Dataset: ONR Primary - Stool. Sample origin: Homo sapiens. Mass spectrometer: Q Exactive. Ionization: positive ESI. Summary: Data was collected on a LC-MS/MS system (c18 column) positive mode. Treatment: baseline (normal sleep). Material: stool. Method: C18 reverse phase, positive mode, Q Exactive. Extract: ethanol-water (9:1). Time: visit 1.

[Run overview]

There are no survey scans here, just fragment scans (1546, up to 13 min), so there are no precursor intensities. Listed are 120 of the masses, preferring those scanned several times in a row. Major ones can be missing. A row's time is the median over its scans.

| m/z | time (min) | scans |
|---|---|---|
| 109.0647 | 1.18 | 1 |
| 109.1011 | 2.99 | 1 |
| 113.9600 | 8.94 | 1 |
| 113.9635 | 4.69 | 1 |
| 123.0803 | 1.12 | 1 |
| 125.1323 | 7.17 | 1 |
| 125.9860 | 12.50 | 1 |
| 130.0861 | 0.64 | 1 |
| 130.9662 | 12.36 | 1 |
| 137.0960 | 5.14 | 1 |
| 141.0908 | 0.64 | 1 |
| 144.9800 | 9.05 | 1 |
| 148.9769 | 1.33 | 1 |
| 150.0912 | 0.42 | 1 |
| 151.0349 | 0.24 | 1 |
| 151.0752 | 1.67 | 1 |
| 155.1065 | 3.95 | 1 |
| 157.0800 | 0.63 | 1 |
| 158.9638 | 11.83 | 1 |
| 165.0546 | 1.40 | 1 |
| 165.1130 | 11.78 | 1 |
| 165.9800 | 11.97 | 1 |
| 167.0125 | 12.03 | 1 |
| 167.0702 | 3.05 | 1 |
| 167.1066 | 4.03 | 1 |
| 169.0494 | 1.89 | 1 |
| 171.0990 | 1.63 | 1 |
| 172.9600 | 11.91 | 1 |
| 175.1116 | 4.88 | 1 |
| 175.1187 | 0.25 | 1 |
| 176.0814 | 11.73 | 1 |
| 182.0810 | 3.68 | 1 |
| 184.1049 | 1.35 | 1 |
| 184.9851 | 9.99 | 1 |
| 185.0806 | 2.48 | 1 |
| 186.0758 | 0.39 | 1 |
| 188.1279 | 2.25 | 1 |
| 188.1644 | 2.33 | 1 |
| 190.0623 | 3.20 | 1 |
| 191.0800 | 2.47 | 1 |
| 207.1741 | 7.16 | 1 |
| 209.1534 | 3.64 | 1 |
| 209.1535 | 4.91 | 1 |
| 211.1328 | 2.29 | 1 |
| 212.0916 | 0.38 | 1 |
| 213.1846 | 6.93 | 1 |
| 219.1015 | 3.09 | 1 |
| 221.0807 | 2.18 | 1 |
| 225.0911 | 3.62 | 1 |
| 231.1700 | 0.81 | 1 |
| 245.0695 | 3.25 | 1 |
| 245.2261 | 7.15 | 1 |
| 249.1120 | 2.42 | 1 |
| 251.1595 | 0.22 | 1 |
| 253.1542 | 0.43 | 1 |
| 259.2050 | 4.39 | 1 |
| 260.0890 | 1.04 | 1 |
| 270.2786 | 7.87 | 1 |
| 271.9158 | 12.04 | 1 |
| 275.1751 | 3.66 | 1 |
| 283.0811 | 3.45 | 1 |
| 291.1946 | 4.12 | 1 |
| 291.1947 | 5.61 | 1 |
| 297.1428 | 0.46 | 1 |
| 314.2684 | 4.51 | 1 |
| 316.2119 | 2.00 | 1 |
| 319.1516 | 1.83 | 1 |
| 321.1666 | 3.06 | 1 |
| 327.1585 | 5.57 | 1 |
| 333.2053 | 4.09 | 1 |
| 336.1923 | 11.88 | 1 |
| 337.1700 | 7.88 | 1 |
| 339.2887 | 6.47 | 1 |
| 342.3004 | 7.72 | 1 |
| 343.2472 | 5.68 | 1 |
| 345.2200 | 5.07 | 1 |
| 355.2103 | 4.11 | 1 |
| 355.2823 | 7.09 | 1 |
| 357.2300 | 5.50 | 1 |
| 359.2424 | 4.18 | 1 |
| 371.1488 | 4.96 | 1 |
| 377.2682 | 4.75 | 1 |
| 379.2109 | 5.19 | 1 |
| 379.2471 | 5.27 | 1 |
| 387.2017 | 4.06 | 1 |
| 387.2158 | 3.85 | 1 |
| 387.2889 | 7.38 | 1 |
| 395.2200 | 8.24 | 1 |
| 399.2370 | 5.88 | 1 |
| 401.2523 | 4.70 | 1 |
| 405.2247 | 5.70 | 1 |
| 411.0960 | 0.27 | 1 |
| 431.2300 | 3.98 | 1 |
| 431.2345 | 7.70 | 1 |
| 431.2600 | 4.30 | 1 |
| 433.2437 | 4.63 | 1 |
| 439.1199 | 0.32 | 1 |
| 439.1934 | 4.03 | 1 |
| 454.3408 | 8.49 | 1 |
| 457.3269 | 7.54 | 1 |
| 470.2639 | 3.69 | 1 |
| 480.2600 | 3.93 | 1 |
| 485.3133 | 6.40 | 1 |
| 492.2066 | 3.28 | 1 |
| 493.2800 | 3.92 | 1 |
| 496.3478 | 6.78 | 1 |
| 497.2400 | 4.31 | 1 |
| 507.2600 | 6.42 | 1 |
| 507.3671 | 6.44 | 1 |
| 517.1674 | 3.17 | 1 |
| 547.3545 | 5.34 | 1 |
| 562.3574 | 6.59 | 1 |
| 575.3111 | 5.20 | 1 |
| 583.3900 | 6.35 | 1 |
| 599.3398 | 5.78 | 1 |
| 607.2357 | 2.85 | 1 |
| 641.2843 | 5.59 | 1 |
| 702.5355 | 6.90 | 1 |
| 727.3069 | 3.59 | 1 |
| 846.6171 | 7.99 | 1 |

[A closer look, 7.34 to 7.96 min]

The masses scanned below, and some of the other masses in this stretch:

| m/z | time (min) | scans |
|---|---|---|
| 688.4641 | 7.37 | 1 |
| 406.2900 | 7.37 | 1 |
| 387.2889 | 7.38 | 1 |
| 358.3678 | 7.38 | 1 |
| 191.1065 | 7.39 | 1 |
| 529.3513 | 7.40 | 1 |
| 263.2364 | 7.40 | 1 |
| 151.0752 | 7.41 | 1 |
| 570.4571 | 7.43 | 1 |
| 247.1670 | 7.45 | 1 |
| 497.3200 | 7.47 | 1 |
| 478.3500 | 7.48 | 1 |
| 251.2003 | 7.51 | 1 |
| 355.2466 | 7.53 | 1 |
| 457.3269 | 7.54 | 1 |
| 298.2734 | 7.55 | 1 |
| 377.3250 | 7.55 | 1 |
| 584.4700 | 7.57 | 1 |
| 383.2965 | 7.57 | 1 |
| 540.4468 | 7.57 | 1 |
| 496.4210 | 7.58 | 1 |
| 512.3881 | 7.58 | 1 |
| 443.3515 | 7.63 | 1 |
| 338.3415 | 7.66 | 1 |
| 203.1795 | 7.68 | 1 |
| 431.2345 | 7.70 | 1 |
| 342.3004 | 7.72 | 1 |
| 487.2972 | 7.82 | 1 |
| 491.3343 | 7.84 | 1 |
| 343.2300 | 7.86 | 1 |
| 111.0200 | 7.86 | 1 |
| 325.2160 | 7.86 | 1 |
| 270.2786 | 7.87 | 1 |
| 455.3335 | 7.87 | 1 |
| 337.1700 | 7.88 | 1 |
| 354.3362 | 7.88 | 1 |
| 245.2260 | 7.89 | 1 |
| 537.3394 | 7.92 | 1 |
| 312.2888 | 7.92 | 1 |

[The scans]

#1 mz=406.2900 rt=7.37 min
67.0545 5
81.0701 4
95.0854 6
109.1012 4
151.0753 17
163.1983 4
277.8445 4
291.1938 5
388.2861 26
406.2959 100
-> Small ions: 109.1012 C8H13+, 95.0854 C7H11+, 81.0701 C6H9+, 67.0545 C5H7+.

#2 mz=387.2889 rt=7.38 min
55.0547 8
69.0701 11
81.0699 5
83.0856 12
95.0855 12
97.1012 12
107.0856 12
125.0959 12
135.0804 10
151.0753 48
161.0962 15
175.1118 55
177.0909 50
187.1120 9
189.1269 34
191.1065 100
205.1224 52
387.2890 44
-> Best ion formula, uncertain: C25H39O3+. May be an in-source fragment. (p = 0.89).
Peaks: 55.0547: C4H7+; 69.0701: C5H9+; 81.0699: C6H9+; 83.0856: C6H11+; 95.0855: C7H11+; 97.1012: C7H13+; 107.0856: C8H11+; 125.0959: C8H13O+; 135.0804: C9H11O+; 151.0753: C9H11O2+; 161.0962: C11H13O+; 175.1118: C12H15O+; 177.0909: C11H13O2+; 187.1120: C13H15O+; 189.1269: C13H17O+; 191.1065: C12H15O2+; 205.1224: C13H17O2+; 387.2890: C25H39O3+ (precursor)

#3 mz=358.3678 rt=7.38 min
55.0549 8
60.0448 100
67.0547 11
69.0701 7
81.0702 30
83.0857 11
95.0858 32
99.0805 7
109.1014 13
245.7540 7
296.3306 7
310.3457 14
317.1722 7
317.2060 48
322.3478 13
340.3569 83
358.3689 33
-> C22H48NO2+; most likely C22H47NO2 as [M+H]+. No structure assigned. (p = 0.97).
Peaks: 55.0549: C4H7+; 60.0448: C2H6NO+; 67.0547: C5H7+; 69.0701: C5H9+; 81.0702: C6H9+; 83.0857: C6H11+; 95.0858: C7H11+; 99.0805: C6H11O+; 109.1014: C8H13+; 296.3306: C20H42N+; 310.3457: C21H44N+; 322.3478: C22H44N+; 340.3569: C22H46NO+; 358.3689: C22H48NO2+ (precursor)

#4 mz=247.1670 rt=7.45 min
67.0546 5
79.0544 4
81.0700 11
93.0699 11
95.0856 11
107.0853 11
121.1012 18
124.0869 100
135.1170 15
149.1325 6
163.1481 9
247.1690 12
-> The ion is C12H19N6+. (p = 0.98).
Peaks: 67.0546: C5H7+; 79.0544: C6H7+; 81.0700: C6H9+; 93.0699: C7H9+; 95.0856: C7H11+; 107.0853: C8H11+; 124.0869: C6H10N3+; 247.1690: C12H19N6+ (precursor)

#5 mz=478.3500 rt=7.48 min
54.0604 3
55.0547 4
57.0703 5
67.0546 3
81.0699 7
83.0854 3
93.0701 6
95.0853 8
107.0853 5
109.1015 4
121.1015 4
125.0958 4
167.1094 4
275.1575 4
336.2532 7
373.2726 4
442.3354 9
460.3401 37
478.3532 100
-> Precursor loses H2O to 460.3401. Small ions: 125.0958 C8H13O+, 121.1015 C9H13+, 109.1015 C8H13+, 107.0853 C8H11+, 95.0853 C7H11+, 93.0701 C7H9+, 83.0854 C6H11+, 81.0699 C6H9+, 67.0546 C5H7+, 57.0703 C4H9+, 55.0547 C4H7+. Candidate ion formulas, none certain: C26H49NNaO5+ 0.11.

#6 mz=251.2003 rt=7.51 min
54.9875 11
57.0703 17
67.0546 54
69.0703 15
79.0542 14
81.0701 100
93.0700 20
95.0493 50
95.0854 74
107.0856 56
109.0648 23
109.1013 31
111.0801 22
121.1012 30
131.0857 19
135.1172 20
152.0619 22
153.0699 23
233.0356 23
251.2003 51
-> The ion is C16H27O2+. (p = 1.00). Likely class: Fatty Acyls.
Peaks: 57.0703: C4H9+; 67.0546: C5H7+; 69.0703: C5H9+; 79.0542: C6H7+; 81.0701: C6H9+; 93.0700: C7H9+; 95.0493: C6H7O+; 95.0854: C7H11+; 107.0856: C8H11+; 109.0648: C7H9O+; 109.1013: C8H13+; 111.0801: C7H11O+; 121.1012: C9H13+; 131.0857: C10H11+; 135.1172: C10H15+; 251.2003: C16H27O2+ (precursor)

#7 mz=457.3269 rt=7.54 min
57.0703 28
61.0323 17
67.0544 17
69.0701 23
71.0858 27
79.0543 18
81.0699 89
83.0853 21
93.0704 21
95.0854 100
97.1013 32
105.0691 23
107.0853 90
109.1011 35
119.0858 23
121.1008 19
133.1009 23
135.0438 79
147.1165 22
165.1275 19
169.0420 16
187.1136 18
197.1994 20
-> Small ions: 165.1275 C11H17O+, 147.1165 C11H15+, 133.1009 C10H13+, 121.1008 C9H13+, 119.0858 C9H11+, 109.1011 C8H13+, 107.0853 C8H11+, 97.1013 C7H13+, 95.0854 C7H11+, 93.0704 C7H9+, 83.0853 C6H11+, 81.0699 C6H9+, 79.0543 C6H7+, 71.0858 C5H11+, 69.0701 C5H9+, 67.0544 C5H7+, 57.0703 C4H9+. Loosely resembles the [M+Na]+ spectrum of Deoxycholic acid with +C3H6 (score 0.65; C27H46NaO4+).

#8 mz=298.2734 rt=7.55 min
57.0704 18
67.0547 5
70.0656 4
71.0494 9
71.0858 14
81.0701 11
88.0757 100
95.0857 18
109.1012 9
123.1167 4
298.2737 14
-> C18H36NO2+; most likely C18H35NO2 as [M+H]+. No structure assigned. (p = 0.82).
Peaks: 57.0704: C4H9+; 67.0547: C5H7+; 70.0656: C4H8N+; 71.0494: C4H7O+; 71.0858: C5H11+; 81.0701: C6H9+; 88.0757: C4H10NO+; 95.0857: C7H11+; 109.1012: C8H13+; 123.1167: C9H15+; 298.2737: C18H36NO2+ (precursor)
Possible structures for C18H35NO2 [M+H]+ (probability): 0.36 1-morpholin-4-yltetradecan-1-one, CCCCCCCCCCCCCC(=O)N1CCOCC1; 0.64 none of these

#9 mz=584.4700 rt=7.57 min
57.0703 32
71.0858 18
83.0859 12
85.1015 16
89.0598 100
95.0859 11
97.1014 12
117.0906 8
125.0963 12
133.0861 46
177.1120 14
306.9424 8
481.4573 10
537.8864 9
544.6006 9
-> [M+NH4]+ of C30H62O9; a weak lead is CCCCCCCCCCCCCCOCCOCCOCCOCCOCCOCCOCCOCCO or something close to it. (p = 0.59).
Peaks: 57.0703: C4H9+; 71.0858: C5H11+; 83.0859: C6H11+; 85.1015: C6H13+; 89.0598: C4H9O2+; 95.0859: C7H11+; 97.1014: C7H13+; 117.0906: C6H13O2+; 125.0963: C8H13O+; 133.0861: C6H13O3+; 177.1120: C8H17O4+

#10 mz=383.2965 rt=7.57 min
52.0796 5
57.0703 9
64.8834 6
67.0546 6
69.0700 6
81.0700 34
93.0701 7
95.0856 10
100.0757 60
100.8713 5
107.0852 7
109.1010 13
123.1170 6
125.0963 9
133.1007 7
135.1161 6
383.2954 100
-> Small ions: 133.1007 C10H13+, 125.0963 C8H13O+, 123.1170 C9H15+, 109.1010 C8H13+, 107.0852 C8H11+, 100.0757 C5H10NO+, 95.0856 C7H11+, 93.0701 C7H9+, 81.0700 C6H9+, 69.0700 C5H9+, 67.0546 C5H7+, 57.0703 C4H9+.

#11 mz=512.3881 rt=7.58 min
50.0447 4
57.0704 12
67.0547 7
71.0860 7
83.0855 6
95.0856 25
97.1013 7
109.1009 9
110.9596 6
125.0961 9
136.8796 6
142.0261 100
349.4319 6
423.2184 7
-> Small ions: 125.0961 C8H13O+, 109.1009 C8H13+, 97.1013 C7H13+, 95.0856 C7H11+, 83.0855 C6H11+, 71.0860 C5H11+, 67.0547 C5H7+, 57.0704 C4H9+.

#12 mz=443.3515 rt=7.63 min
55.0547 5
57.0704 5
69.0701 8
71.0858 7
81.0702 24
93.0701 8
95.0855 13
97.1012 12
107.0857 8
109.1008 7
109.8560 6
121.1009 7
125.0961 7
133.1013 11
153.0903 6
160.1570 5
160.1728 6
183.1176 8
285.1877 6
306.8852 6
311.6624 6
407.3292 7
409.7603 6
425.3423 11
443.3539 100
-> The ion is C29H47O3+. (p = 0.99).
Peaks: 55.0547: C4H7+; 57.0704: C4H9+; 69.0701: C5H9+; 71.0858: C5H11+; 81.0702: C6H9+; 93.0701: C7H9+; 95.0855: C7H11+; 97.1012: C7H13+; 107.0857: C8H11+; 109.1008: C8H13+; 121.1009: C9H13+; 125.0961: C8H13O+; 133.1013: C10H13+; 153.0903: C9H13O2+; 183.1176: C14H15+; 425.3423: C29H45O2+; 443.3539: C29H47O3+ (precursor)

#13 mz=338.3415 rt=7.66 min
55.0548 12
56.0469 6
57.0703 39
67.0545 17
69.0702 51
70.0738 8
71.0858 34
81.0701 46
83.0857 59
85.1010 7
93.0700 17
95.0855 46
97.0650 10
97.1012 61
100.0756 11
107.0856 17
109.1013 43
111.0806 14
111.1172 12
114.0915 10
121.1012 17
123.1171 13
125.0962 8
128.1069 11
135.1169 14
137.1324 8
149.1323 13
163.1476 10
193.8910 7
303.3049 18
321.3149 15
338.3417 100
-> FA 22:1 amide, C22H43NO, [M+H]+ (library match).
Peaks: 55.0548: C4H7+; 57.0703: C4H9+; 67.0545: C5H7+; 69.0702: C5H9+; 71.0858: C5H11+; 81.0701: C6H9+; 83.0857: C6H11+; 85.1010: C6H13+; 93.0700: C7H9+; 95.0855: C7H11+; 97.0650: C6H9O+; 97.1012: C7H13+; 100.0756: C5H10NO+; 107.0856: C8H11+; 109.1013: C8H13+; 111.0806: C7H11O+; 111.1172: C8H15+; 114.0915: C6H12NO+; 121.1012: C9H13+; 123.1171: C9H15+; 125.0962: C8H13O+; 128.1069: C7H14NO+; 135.1169: C10H15+; 137.1324: C10H17+; 149.1323: C11H17+; 163.1476: C12H19+; 338.3417: C22H44NO+ (precursor)

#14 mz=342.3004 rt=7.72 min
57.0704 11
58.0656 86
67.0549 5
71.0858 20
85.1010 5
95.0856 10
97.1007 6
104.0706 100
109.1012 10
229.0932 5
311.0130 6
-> C20H40NO3+; most likely C20H39NO3 as [M+H]+. No structure assigned. (p = 0.84).
Peaks: 57.0704: C4H9+; 58.0656: C3H8N+; 67.0549: C5H7+; 71.0858: C5H11+; 85.1010: C6H13+; 95.0856: C7H11+; 97.1007: C7H13+; 104.0706: C4H10NO2+; 109.1012: C8H13+

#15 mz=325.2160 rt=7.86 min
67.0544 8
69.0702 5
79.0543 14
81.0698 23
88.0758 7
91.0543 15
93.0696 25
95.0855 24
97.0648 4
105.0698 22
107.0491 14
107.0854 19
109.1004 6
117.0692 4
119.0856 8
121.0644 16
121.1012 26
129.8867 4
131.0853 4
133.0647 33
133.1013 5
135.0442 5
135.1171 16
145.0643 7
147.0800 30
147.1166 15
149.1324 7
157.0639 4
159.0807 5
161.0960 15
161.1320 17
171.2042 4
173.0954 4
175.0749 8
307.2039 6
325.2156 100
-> The ion is C22H29O2+. (p = 1.00).
Peaks: 67.0544: C5H7+; 69.0702: C5H9+; 79.0543: C6H7+; 81.0698: C6H9+; 91.0543: C7H7+; 93.0696: C7H9+; 95.0855: C7H11+; 97.0648: C6H9O+; 105.0698: C8H9+; 107.0491: C7H7O+; 107.0854: C8H11+; 109.1004: C8H13+; 117.0692: C9H9+; 119.0856: C9H11+; 121.0644: C8H9O+; 121.1012: C9H13+; 131.0853: C10H11+; 133.0647: C9H9O+; 133.1013: C10H13+; 135.0442: C8H7O2+; 135.1171: C10H15+; 145.0643: C10H9O+; 147.0800: C10H11O+; 147.1166: C11H15+; 149.1324: C11H17+; 157.0639: C11H9O+; 159.0807: C11H11O+; 161.0960: C11H13O+; 161.1320: C12H17+; 173.0954: C12H13O+; 175.0749: C11H11O2+; 325.2156: C22H29O2+ (precursor)

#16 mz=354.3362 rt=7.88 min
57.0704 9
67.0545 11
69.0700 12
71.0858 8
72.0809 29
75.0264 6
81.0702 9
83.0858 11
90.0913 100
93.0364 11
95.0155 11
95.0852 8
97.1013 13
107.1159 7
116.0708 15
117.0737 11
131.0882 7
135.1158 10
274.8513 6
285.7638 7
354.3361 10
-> C22H44NO2+; most likely C22H43NO2 as [M+H]+. No structure assigned. (p = 0.91).
Peaks: 57.0704: C4H9+; 67.0545: C5H7+; 69.0700: C5H9+; 71.0858: C5H11+; 72.0809: C4H10N+; 81.0702: C6H9+; 83.0858: C6H11+; 90.0913: C4H12NO+; 95.0852: C7H11+; 97.1013: C7H13+; 116.0708: C5H10NO2+; 354.3361: C22H44NO2+ (precursor)
Possible structures for C22H43NO2 [M+H]+ (probability): 0.13 N-(4-hydroxybutyl)octadec-9-enamide, CCCCCCCCC=CCCCCCCCC(=O)NCCCCO; 0.87 none of these

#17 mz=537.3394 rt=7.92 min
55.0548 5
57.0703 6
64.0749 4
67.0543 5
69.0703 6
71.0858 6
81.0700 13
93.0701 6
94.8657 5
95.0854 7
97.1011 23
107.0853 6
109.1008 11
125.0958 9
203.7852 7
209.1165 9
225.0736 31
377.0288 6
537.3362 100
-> Small ions: 125.0958 C8H13O+, 109.1008 C8H13+, 107.0853 C8H11+, 97.1011 C7H13+, 95.0854 C7H11+, 93.0701 C7H9+, 81.0700 C6H9+, 71.0858 C5H11+, 69.0703 C5H9+, 67.0543 C5H7+, 57.0703 C4H9+, 55.0548 C4H7+. Candidate ion formulas, none certain: C28H50NaO8+ 0.44.

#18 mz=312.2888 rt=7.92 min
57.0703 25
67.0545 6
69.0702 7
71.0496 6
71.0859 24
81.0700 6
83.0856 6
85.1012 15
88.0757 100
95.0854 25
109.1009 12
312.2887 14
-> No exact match. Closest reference: Pentadecanoyl Ethanolamide, CCCCCCCCCCCCCCC(=O)NCCO ([M+H]+ 286.2741), shifted by +26.0157 (+C2H2). Likely C19H37NO2, observed as [M+H]+. Likely change: C2H2 more (two carbons and a double bond). The formula is firmer than the structure.
Peaks: 57.0703: C4H9+; 67.0545: C5H7+; 69.0702: C5H9+; 71.0859: C5H11+; 81.0700: C6H9+; 83.0856: C6H11+; 85.1012: C6H13+; 88.0757: C4H10NO+; 95.0854: C7H11+; 109.1009: C8H13+; 312.2887: C19H38NO2+ (precursor)

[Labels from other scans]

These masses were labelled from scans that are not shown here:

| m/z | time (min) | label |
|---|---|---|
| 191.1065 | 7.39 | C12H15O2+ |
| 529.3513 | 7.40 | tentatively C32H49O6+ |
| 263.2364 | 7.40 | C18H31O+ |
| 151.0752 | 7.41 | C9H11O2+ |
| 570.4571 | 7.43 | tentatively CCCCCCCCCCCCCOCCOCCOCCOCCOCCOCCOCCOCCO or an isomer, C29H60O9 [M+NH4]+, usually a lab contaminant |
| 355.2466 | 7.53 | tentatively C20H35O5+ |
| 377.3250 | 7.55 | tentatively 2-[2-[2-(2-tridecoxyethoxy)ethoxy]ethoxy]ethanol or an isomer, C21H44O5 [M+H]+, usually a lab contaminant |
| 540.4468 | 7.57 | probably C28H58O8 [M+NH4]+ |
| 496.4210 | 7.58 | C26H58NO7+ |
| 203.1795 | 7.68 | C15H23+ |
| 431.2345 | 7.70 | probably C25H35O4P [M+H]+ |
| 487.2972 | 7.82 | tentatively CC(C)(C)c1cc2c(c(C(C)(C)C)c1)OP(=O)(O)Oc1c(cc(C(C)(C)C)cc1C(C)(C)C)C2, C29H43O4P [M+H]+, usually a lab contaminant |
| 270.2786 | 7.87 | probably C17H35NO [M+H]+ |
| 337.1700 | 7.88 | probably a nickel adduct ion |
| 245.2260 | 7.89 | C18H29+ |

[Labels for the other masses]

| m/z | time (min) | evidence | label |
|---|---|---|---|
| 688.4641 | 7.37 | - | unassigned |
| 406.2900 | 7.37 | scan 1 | unassigned |
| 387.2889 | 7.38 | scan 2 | tentatively C25H39O3+ |
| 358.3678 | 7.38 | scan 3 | probably C22H47NO2 [M+H]+ |
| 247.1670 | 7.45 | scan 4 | C12H19N6+ |
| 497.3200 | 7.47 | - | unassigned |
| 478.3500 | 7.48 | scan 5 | unassigned |
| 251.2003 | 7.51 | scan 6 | C16H27O2+ |
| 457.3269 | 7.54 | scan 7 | unassigned |
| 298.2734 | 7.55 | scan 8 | probably C18H35NO2 [M+H]+ |
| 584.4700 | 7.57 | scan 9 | tentatively CCCCCCCCCCCCCCOCCOCCOCCOCCOCCOCCOCCOCCO or an isomer, C30H62O9 [M+NH4]+, usually a lab contaminant |
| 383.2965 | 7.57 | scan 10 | unassigned |
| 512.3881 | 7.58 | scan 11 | unassigned |
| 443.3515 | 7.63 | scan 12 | C29H47O3+ |
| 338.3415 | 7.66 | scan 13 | putatively FA 22:1 amide, C22H43NO [M+H]+, usually a lab contaminant |
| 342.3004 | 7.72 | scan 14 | probably C20H39NO3 [M+H]+ |
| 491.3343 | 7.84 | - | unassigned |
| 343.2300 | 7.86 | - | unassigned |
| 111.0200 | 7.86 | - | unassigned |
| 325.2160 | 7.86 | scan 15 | C22H29O2+ |
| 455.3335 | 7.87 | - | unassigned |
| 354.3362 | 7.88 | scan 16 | probably C22H43NO2 [M+H]+ |
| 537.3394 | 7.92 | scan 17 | unassigned |
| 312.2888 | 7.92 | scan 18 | probably C19H37NO2 [M+H]+ |